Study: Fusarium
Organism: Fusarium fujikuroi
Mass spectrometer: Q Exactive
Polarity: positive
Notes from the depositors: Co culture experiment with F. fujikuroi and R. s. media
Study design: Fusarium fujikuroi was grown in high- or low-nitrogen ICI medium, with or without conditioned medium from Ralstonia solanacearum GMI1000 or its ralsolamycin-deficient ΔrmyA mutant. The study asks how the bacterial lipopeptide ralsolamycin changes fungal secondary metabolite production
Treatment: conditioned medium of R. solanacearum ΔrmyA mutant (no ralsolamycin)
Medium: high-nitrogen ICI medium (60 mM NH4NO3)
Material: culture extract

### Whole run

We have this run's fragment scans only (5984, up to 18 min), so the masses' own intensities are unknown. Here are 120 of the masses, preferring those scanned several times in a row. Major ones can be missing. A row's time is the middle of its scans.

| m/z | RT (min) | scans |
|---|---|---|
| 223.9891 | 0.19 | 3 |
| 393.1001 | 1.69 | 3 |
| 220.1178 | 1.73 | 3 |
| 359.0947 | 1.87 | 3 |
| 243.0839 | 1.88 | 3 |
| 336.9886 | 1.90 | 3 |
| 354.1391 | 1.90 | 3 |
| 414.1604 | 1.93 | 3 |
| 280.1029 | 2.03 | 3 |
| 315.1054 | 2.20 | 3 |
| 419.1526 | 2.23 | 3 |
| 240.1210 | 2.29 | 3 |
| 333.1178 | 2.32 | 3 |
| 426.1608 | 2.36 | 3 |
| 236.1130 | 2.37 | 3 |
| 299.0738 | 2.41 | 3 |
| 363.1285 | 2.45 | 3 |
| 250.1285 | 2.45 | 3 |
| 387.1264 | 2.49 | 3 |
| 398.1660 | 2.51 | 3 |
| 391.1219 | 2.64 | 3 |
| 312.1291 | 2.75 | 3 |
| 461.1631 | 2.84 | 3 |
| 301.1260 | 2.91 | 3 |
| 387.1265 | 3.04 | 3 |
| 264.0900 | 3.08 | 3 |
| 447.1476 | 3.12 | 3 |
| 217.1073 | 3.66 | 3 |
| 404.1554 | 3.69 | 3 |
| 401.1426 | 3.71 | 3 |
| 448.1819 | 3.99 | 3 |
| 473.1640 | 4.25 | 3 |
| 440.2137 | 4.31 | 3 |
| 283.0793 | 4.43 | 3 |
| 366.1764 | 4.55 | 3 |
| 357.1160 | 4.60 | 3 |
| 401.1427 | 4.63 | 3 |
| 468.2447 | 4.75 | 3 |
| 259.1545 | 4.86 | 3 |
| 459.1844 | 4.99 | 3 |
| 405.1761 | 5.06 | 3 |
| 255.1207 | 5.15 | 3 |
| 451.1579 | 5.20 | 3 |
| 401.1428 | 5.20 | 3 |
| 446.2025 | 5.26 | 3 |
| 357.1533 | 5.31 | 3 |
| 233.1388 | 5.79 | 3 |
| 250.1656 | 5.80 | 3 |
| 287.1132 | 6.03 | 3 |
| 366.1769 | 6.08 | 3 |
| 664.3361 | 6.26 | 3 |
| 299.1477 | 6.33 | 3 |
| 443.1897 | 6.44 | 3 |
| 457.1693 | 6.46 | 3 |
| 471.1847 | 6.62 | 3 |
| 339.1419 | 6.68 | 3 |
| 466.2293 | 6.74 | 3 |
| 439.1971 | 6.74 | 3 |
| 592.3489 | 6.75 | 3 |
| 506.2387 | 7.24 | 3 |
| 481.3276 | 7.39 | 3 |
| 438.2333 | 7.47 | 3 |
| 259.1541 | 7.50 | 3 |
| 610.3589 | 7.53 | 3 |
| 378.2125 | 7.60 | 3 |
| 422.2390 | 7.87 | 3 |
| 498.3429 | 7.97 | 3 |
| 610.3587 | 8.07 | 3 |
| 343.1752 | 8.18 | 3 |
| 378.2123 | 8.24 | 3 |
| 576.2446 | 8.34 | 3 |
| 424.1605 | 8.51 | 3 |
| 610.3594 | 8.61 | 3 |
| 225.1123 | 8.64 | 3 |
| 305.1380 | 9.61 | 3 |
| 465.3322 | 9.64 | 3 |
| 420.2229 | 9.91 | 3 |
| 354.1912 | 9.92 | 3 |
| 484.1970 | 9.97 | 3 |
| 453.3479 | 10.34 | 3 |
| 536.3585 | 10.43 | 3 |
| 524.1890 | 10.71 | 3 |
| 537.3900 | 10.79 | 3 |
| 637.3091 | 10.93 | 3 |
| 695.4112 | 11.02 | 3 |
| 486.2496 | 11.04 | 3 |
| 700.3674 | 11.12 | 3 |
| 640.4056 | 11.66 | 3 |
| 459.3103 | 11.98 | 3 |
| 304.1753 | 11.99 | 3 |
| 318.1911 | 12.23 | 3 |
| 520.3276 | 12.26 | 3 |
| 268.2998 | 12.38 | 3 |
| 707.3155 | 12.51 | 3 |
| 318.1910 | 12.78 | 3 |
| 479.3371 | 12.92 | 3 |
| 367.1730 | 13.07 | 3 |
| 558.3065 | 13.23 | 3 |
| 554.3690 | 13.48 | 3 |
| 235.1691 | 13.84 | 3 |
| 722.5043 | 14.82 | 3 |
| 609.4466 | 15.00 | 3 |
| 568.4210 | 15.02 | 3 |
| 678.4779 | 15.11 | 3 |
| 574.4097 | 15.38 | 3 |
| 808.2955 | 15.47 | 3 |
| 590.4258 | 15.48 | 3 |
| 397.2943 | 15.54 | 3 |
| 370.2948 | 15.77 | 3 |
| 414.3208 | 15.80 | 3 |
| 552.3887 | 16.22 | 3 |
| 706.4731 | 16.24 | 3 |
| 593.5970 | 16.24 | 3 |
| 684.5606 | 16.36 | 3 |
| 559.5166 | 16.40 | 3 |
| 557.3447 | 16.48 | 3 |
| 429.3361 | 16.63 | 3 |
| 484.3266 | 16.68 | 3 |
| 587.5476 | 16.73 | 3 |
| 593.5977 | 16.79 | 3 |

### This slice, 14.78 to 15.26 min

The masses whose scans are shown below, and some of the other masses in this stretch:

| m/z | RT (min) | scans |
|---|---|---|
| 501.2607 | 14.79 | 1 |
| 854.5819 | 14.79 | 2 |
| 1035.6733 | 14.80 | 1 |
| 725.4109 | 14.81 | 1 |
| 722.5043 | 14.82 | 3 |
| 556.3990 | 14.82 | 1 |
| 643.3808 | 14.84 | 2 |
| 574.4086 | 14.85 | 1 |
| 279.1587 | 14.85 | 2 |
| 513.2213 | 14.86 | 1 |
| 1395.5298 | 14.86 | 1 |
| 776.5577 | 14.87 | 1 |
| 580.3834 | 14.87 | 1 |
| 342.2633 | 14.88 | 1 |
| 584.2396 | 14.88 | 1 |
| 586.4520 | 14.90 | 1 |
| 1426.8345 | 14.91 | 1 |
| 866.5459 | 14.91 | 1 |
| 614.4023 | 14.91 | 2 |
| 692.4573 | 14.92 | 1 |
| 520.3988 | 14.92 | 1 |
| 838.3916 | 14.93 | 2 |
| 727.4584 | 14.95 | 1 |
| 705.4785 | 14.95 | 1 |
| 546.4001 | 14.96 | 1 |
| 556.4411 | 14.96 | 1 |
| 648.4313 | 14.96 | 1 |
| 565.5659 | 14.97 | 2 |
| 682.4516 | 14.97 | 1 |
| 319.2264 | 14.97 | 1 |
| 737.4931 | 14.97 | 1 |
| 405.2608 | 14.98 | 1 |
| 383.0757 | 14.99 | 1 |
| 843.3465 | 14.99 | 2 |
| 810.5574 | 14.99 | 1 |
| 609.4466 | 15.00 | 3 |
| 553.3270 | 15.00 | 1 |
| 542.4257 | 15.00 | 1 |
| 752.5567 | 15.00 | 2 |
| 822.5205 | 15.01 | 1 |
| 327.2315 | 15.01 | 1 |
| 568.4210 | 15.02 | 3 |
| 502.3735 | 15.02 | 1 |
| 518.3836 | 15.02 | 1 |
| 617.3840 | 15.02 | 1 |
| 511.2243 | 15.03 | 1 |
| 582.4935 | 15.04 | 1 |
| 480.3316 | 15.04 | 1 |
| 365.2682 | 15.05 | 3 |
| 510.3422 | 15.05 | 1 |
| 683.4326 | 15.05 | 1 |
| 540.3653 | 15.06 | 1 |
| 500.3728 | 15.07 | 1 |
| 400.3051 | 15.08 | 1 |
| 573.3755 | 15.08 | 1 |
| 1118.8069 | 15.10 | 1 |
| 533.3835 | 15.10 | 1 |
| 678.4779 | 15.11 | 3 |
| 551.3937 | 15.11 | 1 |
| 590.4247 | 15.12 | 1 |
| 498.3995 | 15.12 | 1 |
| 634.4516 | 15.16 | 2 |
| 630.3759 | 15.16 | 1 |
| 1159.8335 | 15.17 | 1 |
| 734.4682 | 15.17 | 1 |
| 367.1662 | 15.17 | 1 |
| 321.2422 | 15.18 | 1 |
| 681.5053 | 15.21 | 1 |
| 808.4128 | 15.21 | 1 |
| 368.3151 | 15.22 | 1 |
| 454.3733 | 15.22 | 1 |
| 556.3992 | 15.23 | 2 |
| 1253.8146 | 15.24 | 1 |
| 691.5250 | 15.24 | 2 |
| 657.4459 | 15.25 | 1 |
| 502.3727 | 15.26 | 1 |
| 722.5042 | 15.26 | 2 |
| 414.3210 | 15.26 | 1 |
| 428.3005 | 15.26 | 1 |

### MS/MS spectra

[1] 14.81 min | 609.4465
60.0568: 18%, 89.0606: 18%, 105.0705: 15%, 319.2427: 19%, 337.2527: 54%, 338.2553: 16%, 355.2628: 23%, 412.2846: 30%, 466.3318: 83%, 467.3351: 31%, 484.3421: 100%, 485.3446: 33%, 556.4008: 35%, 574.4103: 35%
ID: Likely formula C34H57NO7 ([M+NH4]+, ion C34H61N2O7+). (p = 0.72).
Peak assignments:
105.0705 C8H9+
319.2427 C24H31+
355.2628 C19H35N2O4+
412.2846 C23H40O6+•
466.3318 C27H46O6+•
484.3421 C27H48O7+•
556.4008 C34H54NO5+ (2 H2O + NH3 lost)
574.4103 C34H56NO6+ (H2O + NH3 lost)

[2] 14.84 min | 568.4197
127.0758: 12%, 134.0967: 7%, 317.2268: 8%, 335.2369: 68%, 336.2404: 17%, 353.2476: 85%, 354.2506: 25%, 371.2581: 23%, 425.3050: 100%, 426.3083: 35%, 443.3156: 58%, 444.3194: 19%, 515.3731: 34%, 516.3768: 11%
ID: Likely formula C32H54O7 ([M+NH4]+, ion C32H58NO7+). Much of the strong signal is not assigned to this ion.

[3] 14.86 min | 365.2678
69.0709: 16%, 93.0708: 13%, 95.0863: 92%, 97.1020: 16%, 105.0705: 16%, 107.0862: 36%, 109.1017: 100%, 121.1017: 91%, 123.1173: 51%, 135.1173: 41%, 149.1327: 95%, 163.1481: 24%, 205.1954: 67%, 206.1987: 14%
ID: Likely formula C22H36O4 ([M+H]+, ion C22H37O4+). (p = 0.96). Likely class: Prenol lipids.
Peak assignments:
69.0709 C5H9+
93.0708 C7H9+
95.0863 C7H11+
97.1020 C7H13+
105.0705 C8H9+
107.0862 C8H11+
109.1017 C8H13+
121.1017 C9H13+
123.1173 C9H15+
135.1173 C10H15+
149.1327 C11H17+
163.1481 C12H19+
205.1954 C15H25+

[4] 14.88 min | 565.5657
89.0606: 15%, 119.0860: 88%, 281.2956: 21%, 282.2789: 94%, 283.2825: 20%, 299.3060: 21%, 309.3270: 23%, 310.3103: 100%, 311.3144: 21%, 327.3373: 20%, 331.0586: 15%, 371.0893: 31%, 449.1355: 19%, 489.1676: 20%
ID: Likely formula C36H72N2O2 ([M+H]+, ion C36H73N2O2+). (p = 0.72).
Peak assignments:
119.0860 C9H11+
281.2956 C18H37N2+
282.2789 C18H36NO+
299.3060 C18H39N2O+
309.3270 C20H41N2+
310.3103 C20H40NO+
327.3373 C20H43N2O+
Candidates for C36H72N2O2 [M+H]+, with the chance of each:
N-[2-(hexadecanoylamino)ethyl]octadecanamide, CCCCCCCCCCCCCCCCCC(=O)NCCNC(=O)CCCCCCCCCCCCCCC: 20%
N-[4-(hexadecanoylamino)butyl]hexadecanamide, CCCCCCCCCCCCCCCC(=O)NCCCCNC(=O)CCCCCCCCCCCCCCC: 11%
not listed: 69%

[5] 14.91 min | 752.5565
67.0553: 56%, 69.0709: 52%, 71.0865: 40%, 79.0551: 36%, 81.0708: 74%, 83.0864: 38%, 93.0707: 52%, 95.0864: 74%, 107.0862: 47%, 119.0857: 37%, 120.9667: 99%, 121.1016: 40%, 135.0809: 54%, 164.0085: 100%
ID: Probably PE O-36:2, C41H80NO7P, as [M+Na]+. Another ion of the same compound would help confirm this. (p = 0.71).
Peak assignments:
67.0553 C5H7+
69.0709 C5H9+
71.0865 C5H11+
79.0551 C6H7+
81.0708 C6H9+
83.0864 C6H11+
93.0707 C7H9+
95.0864 C7H11+
107.0862 C8H11+
119.0857 C9H11+
121.1016 C9H13+
135.0809 C9H11O+
164.0085 C2H8NNaO4P+

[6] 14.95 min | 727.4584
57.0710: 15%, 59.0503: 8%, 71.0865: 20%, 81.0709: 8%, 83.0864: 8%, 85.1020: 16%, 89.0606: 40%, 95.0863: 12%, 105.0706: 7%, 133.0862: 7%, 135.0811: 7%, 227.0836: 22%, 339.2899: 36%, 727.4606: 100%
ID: Likely formula C37H68O12 ([M+Na]+, ion C37H68NaO12+). Another ion of the same compound would help confirm this. (p = 0.77).
Peak assignments:
57.0710 C4H9+
59.0503 C3H7O+
71.0865 C5H11+
81.0709 C6H9+
83.0864 C6H11+
85.1020 C6H13+
89.0606 C4H9O2+
95.0863 C7H11+
105.0706 C8H9+
133.0862 C6H13O3+
135.0811 C9H11O+
727.4606 precursor

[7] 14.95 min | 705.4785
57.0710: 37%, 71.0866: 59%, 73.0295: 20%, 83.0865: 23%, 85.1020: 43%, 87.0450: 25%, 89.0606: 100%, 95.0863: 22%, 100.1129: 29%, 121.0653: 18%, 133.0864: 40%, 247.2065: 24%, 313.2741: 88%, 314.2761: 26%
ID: Appears at about the same time as scan 6, and together they fit one molecule, C37H68O12, as [M+Na]+ there and [M+H]+ here. Tentatively CCCCCCCCCc1ccc(OCCOCCOCCOCCOCCOCCOCCOCCOCCOCCOCCO)cc1 or a related isomer (C37H68O12, [M+H]+). (p = 0.51).
Peak assignments:
57.0710 C4H9+
71.0866 C5H11+
73.0295 C3H5O2+
83.0865 C6H11+
85.1020 C6H13+
87.0450 C4H7O2+
89.0606 C4H9O2+
95.0863 C7H11+
121.0653 C8H9O+
133.0864 C6H13O3+
247.2065 C17H27O+
313.2741 C19H37O3+
Candidates for C37H68O12 [M+H]+, with the chance of each:
CCCCCCCCCc1ccc(OCCOCCOCCOCCOCCOCCOCCOCCOCCOCCOCCO)cc1: 33%
not listed: 67%

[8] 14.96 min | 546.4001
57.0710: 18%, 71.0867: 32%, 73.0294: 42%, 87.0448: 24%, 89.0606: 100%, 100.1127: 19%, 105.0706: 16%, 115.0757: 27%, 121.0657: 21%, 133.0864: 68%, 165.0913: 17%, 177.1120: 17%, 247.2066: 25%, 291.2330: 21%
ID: [M+NH4]+ of C29H52O8; best candidate, uncertain: CCCCCCCCCc1ccc(OCCOCCOCCOCCOCCOCCOCCO)cc1. (p = 0.64).
Peak assignments:
57.0710 C4H9+
71.0867 C5H11+
73.0294 C3H5O2+
87.0448 C4H7O2+
105.0706 C8H9+
115.0757 C6H11O2+
121.0657 C8H9O+
165.0913 C10H13O2+
247.2066 C17H27O+
291.2330 C19H31O2+
Candidates for C29H52O8 [M+NH4]+, with the chance of each:
CCCCCCCCCc1ccc(OCCOCCOCCOCCOCCOCCOCCO)cc1: 64%
CCCCCCCCCc1ccccc1OCCOCCOCCOCCOCCOCCOCCO: 5%
CC(C)CCCCCCc1ccc(OCCOCCOCCOCCOCCOCCOCCO)cc1: 3%
not listed: 28%

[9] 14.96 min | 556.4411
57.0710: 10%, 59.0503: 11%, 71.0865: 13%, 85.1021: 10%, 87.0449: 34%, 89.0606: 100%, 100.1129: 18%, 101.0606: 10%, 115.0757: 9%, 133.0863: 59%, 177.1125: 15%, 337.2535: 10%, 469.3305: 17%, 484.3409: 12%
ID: Tentatively Octaethylene glycol monododecyl ether, CCCCCCCCCCCCOCCOCCOCCOCCOCCOCCOCCOCCO or a related isomer (C28H58O9, [M+NH4]+). (p = 0.69).
Peak assignments:
57.0710 C4H9+
59.0503 C3H7O+
71.0865 C5H11+
85.1021 C6H13+
87.0449 C4H7O2+
89.0606 C4H9O2+
101.0606 C5H9O2+
115.0757 C6H11O2+
133.0863 C6H13O3+
177.1125 C8H17O4+

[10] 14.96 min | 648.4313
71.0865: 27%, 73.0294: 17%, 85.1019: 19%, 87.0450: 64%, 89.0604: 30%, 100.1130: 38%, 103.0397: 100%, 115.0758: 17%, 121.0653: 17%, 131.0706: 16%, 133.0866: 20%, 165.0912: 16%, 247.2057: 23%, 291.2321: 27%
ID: Ion formula C33H62NO11+; adduct and structure open. (p = 1.00).
Peak assignments:
71.0865 C5H11+
73.0294 C3H5O2+
85.1019 C6H13+
87.0450 C4H7O2+
89.0604 C4H9O2+
103.0397 C4H7O3+
115.0758 C6H11O2+
121.0653 C8H9O+
131.0706 C6H11O3+
133.0866 C6H13O3+
165.0912 C10H13O2+
247.2057 C17H27O+
291.2321 C19H31O2+

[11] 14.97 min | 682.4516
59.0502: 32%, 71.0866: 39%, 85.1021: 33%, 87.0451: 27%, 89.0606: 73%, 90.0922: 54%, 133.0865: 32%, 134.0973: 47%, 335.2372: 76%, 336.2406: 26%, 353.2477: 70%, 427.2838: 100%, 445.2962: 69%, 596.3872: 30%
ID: By mass alone: 134.0973 C9H12N+, 90.0922 C4H12NO+, 89.0606 C4H9O2+, 87.0451 C4H7O2+, 85.1021 C6H13+, 71.0866 C5H11+, 59.0502 C3H7O+. Possible markers: 89.0606 (polyethylene glycol unit).

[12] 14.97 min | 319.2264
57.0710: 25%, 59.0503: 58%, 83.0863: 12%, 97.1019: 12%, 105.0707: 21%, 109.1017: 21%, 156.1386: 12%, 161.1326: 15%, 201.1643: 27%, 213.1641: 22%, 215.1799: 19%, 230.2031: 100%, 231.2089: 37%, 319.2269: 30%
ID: Ion formula C20H31O3+; adduct and structure open. (p = 1.00).
Peak assignments:
57.0710 C4H9+
59.0503 C3H7O+
83.0863 C6H11+
97.1019 C7H13+
105.0707 C8H9+
109.1017 C8H13+
161.1326 C12H17+
201.1643 C15H21+
213.1641 C16H21+
215.1799 C16H23+
230.2031 C17H26+•
319.2269 precursor

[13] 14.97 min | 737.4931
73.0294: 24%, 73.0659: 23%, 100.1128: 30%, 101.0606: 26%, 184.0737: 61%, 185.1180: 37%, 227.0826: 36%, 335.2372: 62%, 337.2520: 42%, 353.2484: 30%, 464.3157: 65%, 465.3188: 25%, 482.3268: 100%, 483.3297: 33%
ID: By mass alone: 101.0606 C5H9O2+, 100.1128 C6H14N+, 73.0659 C4H9O+, 73.0294 C3H5O2+.

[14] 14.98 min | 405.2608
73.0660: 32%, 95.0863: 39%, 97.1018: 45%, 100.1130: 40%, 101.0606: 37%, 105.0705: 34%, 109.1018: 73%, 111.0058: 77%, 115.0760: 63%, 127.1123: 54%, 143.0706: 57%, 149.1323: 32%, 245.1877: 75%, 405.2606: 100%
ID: Best ion formula, uncertain: C22H38NaO5+. (p = 0.81).
Peak assignments:
73.0660 C4H9O+
95.0863 C7H11+
97.1018 C7H13+
101.0606 C5H9O2+
105.0705 C8H9+
109.1018 C8H13+
111.0058 C3H4NaO3+
115.0760 C6H11O2+
127.1123 C8H15O+
149.1323 C11H17+
245.1877 C15H26NaO+
405.2606 precursor

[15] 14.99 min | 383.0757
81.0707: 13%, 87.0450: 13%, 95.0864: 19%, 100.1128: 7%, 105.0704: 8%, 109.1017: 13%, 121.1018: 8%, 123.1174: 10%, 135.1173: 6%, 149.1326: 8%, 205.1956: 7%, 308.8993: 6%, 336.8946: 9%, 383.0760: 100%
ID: By mass alone: 149.1326 C11H17+, 135.1173 C10H15+, 123.1174 C9H15+, 121.1018 C9H13+, 109.1017 C8H13+, 105.0704 C8H9+, 100.1128 C6H14N+, 95.0864 C7H11+, 87.0450 C4H7O2+, 81.0707 C6H9+.

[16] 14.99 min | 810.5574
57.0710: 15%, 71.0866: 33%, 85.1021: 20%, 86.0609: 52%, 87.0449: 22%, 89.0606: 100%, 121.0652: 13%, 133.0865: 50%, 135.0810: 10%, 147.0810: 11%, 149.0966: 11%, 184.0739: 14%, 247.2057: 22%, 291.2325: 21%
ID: Best ion formula, uncertain: C41H80NO14+. This scan alone may not settle the call. (p = 0.84).
Peak assignments:
57.0710 C4H9+
71.0866 C5H11+
85.1021 C6H13+
87.0449 C4H7O2+
89.0606 C4H9O2+
121.0652 C8H9O+
133.0865 C6H13O3+
135.0810 C9H11O+
147.0810 C10H11O+
149.0966 C10H13O+
247.2057 C17H27O+
291.2325 C19H31O2+

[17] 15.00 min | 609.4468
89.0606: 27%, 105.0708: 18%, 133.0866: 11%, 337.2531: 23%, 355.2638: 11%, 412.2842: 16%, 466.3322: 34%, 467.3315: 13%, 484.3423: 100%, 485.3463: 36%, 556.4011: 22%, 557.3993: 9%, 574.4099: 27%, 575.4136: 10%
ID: Likely formula C34H57NO7 ([M+NH4]+, ion C34H61N2O7+). (p = 0.83).
Peak assignments:
105.0708 C8H9+
412.2842 C23H40O6+•
466.3322 C27H46O6+•
484.3423 C27H48O7+•
556.4011 C34H54NO5+ (2 H2O + NH3 lost)
557.3993 C33H53N2O5+
574.4099 C34H56NO6+ (H2O + NH3 lost)

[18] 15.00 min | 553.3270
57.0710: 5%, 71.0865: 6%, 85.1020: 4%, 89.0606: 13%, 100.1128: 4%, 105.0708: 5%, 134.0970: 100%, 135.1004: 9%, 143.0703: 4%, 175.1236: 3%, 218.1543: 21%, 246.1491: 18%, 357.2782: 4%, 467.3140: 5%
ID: By mass alone: 134.0970 C9H12N+, 89.0606 C4H9O2+, 71.0865 C5H11+.

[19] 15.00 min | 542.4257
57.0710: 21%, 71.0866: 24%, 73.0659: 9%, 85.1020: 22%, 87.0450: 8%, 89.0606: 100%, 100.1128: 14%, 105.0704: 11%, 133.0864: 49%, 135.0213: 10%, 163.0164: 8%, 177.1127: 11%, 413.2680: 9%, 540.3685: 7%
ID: Tentatively CCCCCCCCCCCOCCOCCOCCOCCOCCOCCOCCOCCO or a related isomer (C27H56O9, [M+NH4]+). (p = 0.57).
Peak assignments:
57.0710 C4H9+
71.0866 C5H11+
73.0659 C4H9O+
85.1020 C6H13+
87.0450 C4H7O2+
89.0606 C4H9O2+
105.0704 C8H9+
133.0864 C6H13O3+
177.1127 C8H17O4+

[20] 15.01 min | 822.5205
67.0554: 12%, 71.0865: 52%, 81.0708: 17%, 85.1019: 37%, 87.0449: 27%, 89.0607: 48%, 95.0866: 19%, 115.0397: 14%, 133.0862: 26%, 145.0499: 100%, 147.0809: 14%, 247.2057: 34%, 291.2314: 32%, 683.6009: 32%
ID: By mass alone: 115.0397 C5H7O3+, 95.0866 C7H11+, 89.0607 C4H9O2+, 87.0449 C4H7O2+, 85.1019 C6H13+, 81.0708 C6H9+, 71.0865 C5H11+, 67.0554 C5H7+. Possible markers: 89.0607 (polyethylene glycol unit).

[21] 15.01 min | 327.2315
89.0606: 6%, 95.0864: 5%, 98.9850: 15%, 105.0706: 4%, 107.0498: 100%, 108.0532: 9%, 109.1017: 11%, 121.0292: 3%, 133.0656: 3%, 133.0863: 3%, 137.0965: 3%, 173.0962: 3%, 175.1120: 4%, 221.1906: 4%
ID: Likely formula C22H30O2 ([M+H]+, ion C22H31O2+). (p = 0.84).
Peak assignments:
95.0864 C7H11+
107.0498 C7H7O+
109.1017 C8H13+

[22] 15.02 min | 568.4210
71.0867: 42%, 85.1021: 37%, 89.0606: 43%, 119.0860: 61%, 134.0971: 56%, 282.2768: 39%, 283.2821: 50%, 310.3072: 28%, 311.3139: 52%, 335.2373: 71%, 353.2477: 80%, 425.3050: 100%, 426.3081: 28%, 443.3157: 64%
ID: Ion formula C32H58NO7+; adduct and structure open. Much of the strong signal is not assigned to this ion.

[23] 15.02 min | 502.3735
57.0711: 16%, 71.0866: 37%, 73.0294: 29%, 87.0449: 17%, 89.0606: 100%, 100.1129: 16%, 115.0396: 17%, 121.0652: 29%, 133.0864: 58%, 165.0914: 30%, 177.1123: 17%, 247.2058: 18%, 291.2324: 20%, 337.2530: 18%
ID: Tentatively CCCCCCCCCc1ccc(OCCOCCOCCOCCOCCOCCO)cc1 or a related isomer (C27H48O7, [M+NH4]+). (p = 0.52). Likely class: Phenol ethers. This scan alone may not settle the call.
Peak assignments:
57.0711 C4H9+
71.0866 C5H11+
73.0294 C3H5O2+
87.0449 C4H7O2+
115.0396 C5H7O3+
121.0652 C8H9O+
165.0914 C10H13O2+
247.2058 C17H27O+
Candidates for C27H48O7 [M+NH4]+, with the chance of each:
CCCCCCCCCc1ccc(OCCOCCOCCOCCOCCOCCO)cc1: 37%
CCCCCCC(C)(C)c1ccc(OCCOCCOCCOCCOCCOCCO)cc1: 14%
CCCCCCCCCc1ccccc1OCCOCCOCCOCCOCCOCCO: 4%
not listed: 45%

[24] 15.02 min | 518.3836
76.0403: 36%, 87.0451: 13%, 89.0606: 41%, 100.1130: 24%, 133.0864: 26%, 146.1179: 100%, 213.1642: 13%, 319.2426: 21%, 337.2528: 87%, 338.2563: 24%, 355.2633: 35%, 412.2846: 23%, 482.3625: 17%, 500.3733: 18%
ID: Likely formula C31H51NO5 ([M+H]+, ion C31H52NO5+). (p = 0.92). Likely class: Steroids and steroid derivatives.
Peak assignments:
76.0403 C2H6NO2+
87.0451 C4H7O2+
100.1130 C6H14N+
146.1179 C7H16NO2+
213.1642 C16H21+
355.2633 C24H35O2+
482.3625 C31H48NO3+ (2 H2O lost)
500.3733 C31H50NO4+ (H2O lost)

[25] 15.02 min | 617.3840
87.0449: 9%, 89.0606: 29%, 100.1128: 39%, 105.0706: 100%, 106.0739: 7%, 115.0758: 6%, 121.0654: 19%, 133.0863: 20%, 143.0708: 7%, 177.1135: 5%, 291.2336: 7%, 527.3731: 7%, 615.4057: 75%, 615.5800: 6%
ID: By mass alone: 105.0706 C8H9+, 100.1128 C6H14N+, 89.0606 C4H9O2+, 87.0449 C4H7O2+. Possible markers: 89.0606 (polyethylene glycol unit).

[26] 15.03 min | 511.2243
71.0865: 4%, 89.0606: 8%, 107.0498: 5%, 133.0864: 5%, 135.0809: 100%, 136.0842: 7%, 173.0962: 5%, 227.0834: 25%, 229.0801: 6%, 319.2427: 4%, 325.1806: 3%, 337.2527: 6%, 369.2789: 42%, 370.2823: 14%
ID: Likely formula C30H35ClO5 ([M+H]+, ion C30H36ClO5+). (p = 0.75). Likely class: Benzene and substituted derivatives.
Peak assignments:
71.0865 C5H11+
107.0498 C7H7O+
135.0809 C9H11O+
173.0962 C12H13O+
227.0834 C12H16ClO2+
229.0801 C15H14Cl+
337.2527 C24H33O+

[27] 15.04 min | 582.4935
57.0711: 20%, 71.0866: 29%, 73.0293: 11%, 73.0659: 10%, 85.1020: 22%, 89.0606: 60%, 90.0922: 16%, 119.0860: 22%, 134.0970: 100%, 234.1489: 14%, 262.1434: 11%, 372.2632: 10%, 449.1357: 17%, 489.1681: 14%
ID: Best ion formula, uncertain: C31H68NO8+. (p = 0.76).
Peak assignments:
57.0711 C4H9+
71.0866 C5H11+
73.0293 C3H5O2+
73.0659 C4H9O+
85.1020 C6H13+
119.0860 C9H11+
234.1489 C14H20NO2+

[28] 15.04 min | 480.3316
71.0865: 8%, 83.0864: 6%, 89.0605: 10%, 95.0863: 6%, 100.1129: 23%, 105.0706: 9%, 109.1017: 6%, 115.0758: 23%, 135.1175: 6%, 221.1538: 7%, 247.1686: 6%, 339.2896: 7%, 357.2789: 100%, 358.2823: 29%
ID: Best ion formula, uncertain: C27H46NO6+. (p = 0.88). Likely class: Steroids and steroid derivatives.
Peak assignments:
71.0865 C5H11+
83.0864 C6H11+
95.0863 C7H11+
105.0706 C8H9+
109.1017 C8H13+
115.0758 C6H11O2+
135.1175 C10H15+
221.1538 C14H21O2+
339.2896 C21H39O3+
357.2789 C24H37O2+

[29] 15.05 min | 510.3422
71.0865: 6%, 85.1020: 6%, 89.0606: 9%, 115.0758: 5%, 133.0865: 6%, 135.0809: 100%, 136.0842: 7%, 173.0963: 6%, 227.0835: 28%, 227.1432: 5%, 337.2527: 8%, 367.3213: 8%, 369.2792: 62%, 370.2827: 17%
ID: Likely formula C28H44O7 ([M+NH4]+, ion C28H48NO7+). (p = 0.96). Likely class: Steroids and steroid derivatives.
Peak assignments:
71.0865 C5H11+
85.1020 C6H13+
115.0758 C6H11O2+
135.0809 C9H11O+
173.0963 C12H13O+
227.1432 C16H19O+
367.3213 C23H43O3+
369.2792 C25H37O2+

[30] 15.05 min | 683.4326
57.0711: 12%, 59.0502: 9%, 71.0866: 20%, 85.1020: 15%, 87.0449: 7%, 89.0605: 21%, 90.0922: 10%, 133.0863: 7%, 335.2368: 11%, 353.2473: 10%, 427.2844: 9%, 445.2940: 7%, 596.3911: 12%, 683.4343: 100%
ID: Tentatively CC(C)CCCCCCc1ccc(OCCOCCOCCOCCOCCOCCOCCOCCOCCOCCO)cc1 or a related isomer (C35H64O11, [M+Na]+). Another ion of the same compound would help confirm this. (p = 0.52).
Peak assignments:
57.0711 C4H9+
59.0502 C3H7O+
71.0866 C5H11+
85.1020 C6H13+
87.0449 C4H7O2+
89.0605 C4H9O2+
133.0863 C6H13O3+
445.2940 C25H42NaO5+
683.4343 precursor

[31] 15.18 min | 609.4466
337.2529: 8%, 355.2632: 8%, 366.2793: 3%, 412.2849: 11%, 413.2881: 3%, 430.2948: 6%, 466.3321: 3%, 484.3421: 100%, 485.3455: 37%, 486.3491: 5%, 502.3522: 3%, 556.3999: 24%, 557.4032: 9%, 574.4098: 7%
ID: Likely formula C34H57NO7 ([M+NH4]+, ion C34H61N2O7+). (p = 0.82).
Peak assignments:
412.2849 C23H40O6+•
484.3421 C27H48O7+•
556.3999 C34H54NO5+ (2 H2O + NH3 lost)
574.4098 C34H56NO6+ (H2O + NH3 lost)

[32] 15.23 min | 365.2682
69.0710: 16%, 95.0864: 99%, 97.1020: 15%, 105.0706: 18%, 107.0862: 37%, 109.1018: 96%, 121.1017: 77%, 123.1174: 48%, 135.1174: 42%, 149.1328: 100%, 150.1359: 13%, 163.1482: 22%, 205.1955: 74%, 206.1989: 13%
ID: Likely formula C22H36O4 ([M+H]+, ion C22H37O4+). (p = 0.96). Likely class: Prenol lipids.
Peak assignments:
69.0710 C5H9+
95.0864 C7H11+
97.1020 C7H13+
105.0706 C8H9+
107.0862 C8H11+
109.1018 C8H13+
121.1017 C9H13+
123.1174 C9H15+
135.1174 C10H15+
149.1328 C11H17+
163.1482 C12H19+
205.1955 C15H25+

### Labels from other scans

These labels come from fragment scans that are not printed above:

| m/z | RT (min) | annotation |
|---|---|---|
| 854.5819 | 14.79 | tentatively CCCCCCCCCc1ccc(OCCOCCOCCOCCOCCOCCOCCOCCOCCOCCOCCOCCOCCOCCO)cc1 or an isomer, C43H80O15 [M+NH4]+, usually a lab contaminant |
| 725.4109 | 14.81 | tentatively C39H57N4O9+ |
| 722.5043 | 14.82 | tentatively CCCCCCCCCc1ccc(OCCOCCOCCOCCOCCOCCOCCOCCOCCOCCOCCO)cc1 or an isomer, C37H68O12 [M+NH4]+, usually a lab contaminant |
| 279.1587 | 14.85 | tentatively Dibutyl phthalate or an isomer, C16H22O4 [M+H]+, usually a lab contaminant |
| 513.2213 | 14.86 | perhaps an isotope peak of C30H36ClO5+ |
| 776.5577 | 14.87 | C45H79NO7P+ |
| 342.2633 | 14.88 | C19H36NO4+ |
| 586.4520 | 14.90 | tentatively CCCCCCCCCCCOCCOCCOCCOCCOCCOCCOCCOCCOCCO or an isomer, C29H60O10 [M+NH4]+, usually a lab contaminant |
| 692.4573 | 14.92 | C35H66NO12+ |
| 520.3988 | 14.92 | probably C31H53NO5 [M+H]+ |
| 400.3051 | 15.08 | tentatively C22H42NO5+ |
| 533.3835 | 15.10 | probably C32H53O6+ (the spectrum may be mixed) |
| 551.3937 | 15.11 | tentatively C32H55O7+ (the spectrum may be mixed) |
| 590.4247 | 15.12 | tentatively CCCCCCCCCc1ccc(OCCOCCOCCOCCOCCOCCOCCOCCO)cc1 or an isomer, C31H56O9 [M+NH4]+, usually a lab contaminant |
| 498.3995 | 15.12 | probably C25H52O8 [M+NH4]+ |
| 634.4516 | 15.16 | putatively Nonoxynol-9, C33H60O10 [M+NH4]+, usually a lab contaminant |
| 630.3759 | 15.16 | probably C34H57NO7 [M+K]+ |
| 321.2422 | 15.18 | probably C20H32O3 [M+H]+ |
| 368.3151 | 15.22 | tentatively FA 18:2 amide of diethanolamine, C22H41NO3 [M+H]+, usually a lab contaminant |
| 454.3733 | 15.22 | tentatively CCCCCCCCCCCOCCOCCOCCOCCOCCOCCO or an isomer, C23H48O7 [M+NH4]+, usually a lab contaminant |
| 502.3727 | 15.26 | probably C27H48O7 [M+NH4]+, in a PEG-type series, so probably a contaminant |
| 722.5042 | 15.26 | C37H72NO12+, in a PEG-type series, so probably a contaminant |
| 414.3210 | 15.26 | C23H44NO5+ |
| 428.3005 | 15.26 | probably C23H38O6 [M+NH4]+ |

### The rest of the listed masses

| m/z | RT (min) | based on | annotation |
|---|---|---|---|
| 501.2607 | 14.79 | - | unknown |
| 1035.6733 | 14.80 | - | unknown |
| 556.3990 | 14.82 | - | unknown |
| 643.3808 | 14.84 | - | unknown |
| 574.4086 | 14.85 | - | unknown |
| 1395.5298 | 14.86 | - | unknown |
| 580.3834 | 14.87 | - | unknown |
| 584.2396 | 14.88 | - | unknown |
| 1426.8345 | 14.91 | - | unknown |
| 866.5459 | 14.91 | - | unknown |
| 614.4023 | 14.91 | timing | probably [M+Na]+ of the molecule that gives 609.4466 (C34H57NO7) |
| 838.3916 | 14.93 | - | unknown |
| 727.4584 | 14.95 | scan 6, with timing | probably [M+Na]+ of the molecule that gives 705.4785 (C37H68O12), usually a lab contaminant |
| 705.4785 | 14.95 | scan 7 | tentatively CCCCCCCCCc1ccc(OCCOCCOCCOCCOCCOCCOCCOCCOCCOCCOCCO)cc1 or an isomer, C37H68O12 [M+H]+, usually a lab contaminant |
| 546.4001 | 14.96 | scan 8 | tentatively CCCCCCCCCc1ccc(OCCOCCOCCOCCOCCOCCOCCO)cc1, C29H52O8 [M+NH4]+, usually a lab contaminant |
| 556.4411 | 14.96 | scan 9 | tentatively Octaethylene glycol monododecyl ether or an isomer, C28H58O9 [M+NH4]+, usually a lab contaminant |
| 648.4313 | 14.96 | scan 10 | C33H62NO11+ |
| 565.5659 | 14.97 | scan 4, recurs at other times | probably C36H72N2O2 [M+H]+ (perhaps background, or a peak's tail) |
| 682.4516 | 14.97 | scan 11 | unknown |
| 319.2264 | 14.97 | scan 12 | C20H31O3+ |
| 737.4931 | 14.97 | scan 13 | unknown |
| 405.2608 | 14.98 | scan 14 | tentatively C22H38NaO5+ |
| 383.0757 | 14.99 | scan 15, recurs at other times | unknown (perhaps background, or a peak's tail) |
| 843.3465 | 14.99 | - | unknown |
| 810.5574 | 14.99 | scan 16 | tentatively C41H80NO14+ |
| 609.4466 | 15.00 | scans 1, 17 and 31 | probably C34H57NO7 [M+NH4]+ |
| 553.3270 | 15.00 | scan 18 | unknown |
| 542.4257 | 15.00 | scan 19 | tentatively CCCCCCCCCCCOCCOCCOCCOCCOCCOCCOCCOCCO or an isomer, C27H56O9 [M+NH4]+, usually a lab contaminant |
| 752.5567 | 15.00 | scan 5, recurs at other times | likely PE O-36:2, C41H80NO7P [M+Na]+ (perhaps background, or a peak's tail) |
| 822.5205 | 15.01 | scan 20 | unknown |
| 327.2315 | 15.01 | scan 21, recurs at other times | probably C22H30O2 [M+H]+ (perhaps background, or a peak's tail) |
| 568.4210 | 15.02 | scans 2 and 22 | probably C32H54O7 [M+NH4]+ (the spectrum may be mixed) |
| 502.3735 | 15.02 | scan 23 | tentatively CCCCCCCCCc1ccc(OCCOCCOCCOCCOCCOCCO)cc1 or an isomer, C27H48O7 [M+NH4]+, usually a lab contaminant |
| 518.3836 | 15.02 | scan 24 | probably C31H51NO5 [M+H]+ |
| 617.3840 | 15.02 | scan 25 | unknown |
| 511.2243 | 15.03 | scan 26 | probably C30H35ClO5 [M+H]+ |
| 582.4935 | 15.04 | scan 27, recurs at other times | tentatively C31H68NO8+ (perhaps background, or a peak's tail) |
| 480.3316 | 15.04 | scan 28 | tentatively C27H46NO6+ |
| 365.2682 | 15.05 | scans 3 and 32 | probably C22H36O4 [M+H]+ |
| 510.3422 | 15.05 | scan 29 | probably C28H44O7 [M+NH4]+ |
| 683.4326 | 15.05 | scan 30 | tentatively CC(C)CCCCCCc1ccc(OCCOCCOCCOCCOCCOCCOCCOCCOCCOCCO)cc1 or an isomer, C35H64O11 [M+Na]+, usually a lab contaminant |
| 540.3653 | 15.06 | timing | probably [M+Na]+ of the molecule that gives 518.3836 (C31H51NO5) |
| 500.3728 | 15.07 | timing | probably [M+H-H2O]+ of the molecule that gives 518.3836 (C31H51NO5) |
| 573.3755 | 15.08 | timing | probably [M+Na]+ of the molecule that gives 568.4210 (C32H54O7) |
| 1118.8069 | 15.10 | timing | probably [2M+NH4]+ of the molecule that gives 568.4210 (C32H54O7) |
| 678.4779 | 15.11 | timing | probably [M+NH4]+ of the molecule that gives 683.4326 (C35H64O11), usually a lab contaminant |
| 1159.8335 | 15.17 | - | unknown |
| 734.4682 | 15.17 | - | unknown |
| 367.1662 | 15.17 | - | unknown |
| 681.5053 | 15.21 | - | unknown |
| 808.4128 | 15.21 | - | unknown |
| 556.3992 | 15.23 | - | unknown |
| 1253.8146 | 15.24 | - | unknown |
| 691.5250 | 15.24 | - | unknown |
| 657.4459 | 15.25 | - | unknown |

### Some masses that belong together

- At 14.95 min, 2 masses probably come from one molecule, tentatively CCCCCCCCCc1ccc(OCCOCCOCCOCCOCCOCCOCCOCCOCCOCCOCCO)cc1 or an isomer (C37H68O12), usually a lab contaminant: 705.4785 [M+H]+ and 727.4584 [M+Na]+.
- At 15.00 min, 2 masses probably come from one molecule, C34H57NO7: 609.4466 [M+NH4]+ and 614.4023 [M+Na]+.
- At 15.02 min, 3 masses probably come from one molecule, C32H54O7: 568.4210 [M+NH4]+, 573.3755 [M+Na]+ and 1118.8069 [2M+NH4]+.
- At 15.02 min, 3 masses probably come from one molecule, C31H51NO5: 518.3836 [M+H]+, 540.3653 [M+Na]+ and 500.3728 [M+H-H2O]+.
- At 15.05 min, 2 masses probably come from one molecule, tentatively CC(C)CCCCCCc1ccc(OCCOCCOCCOCCOCCOCCOCCOCCOCCOCCO)cc1 or an isomer (C35H64O11), usually a lab contaminant: 683.4326 [M+Na]+ and 678.4779 [M+NH4]+.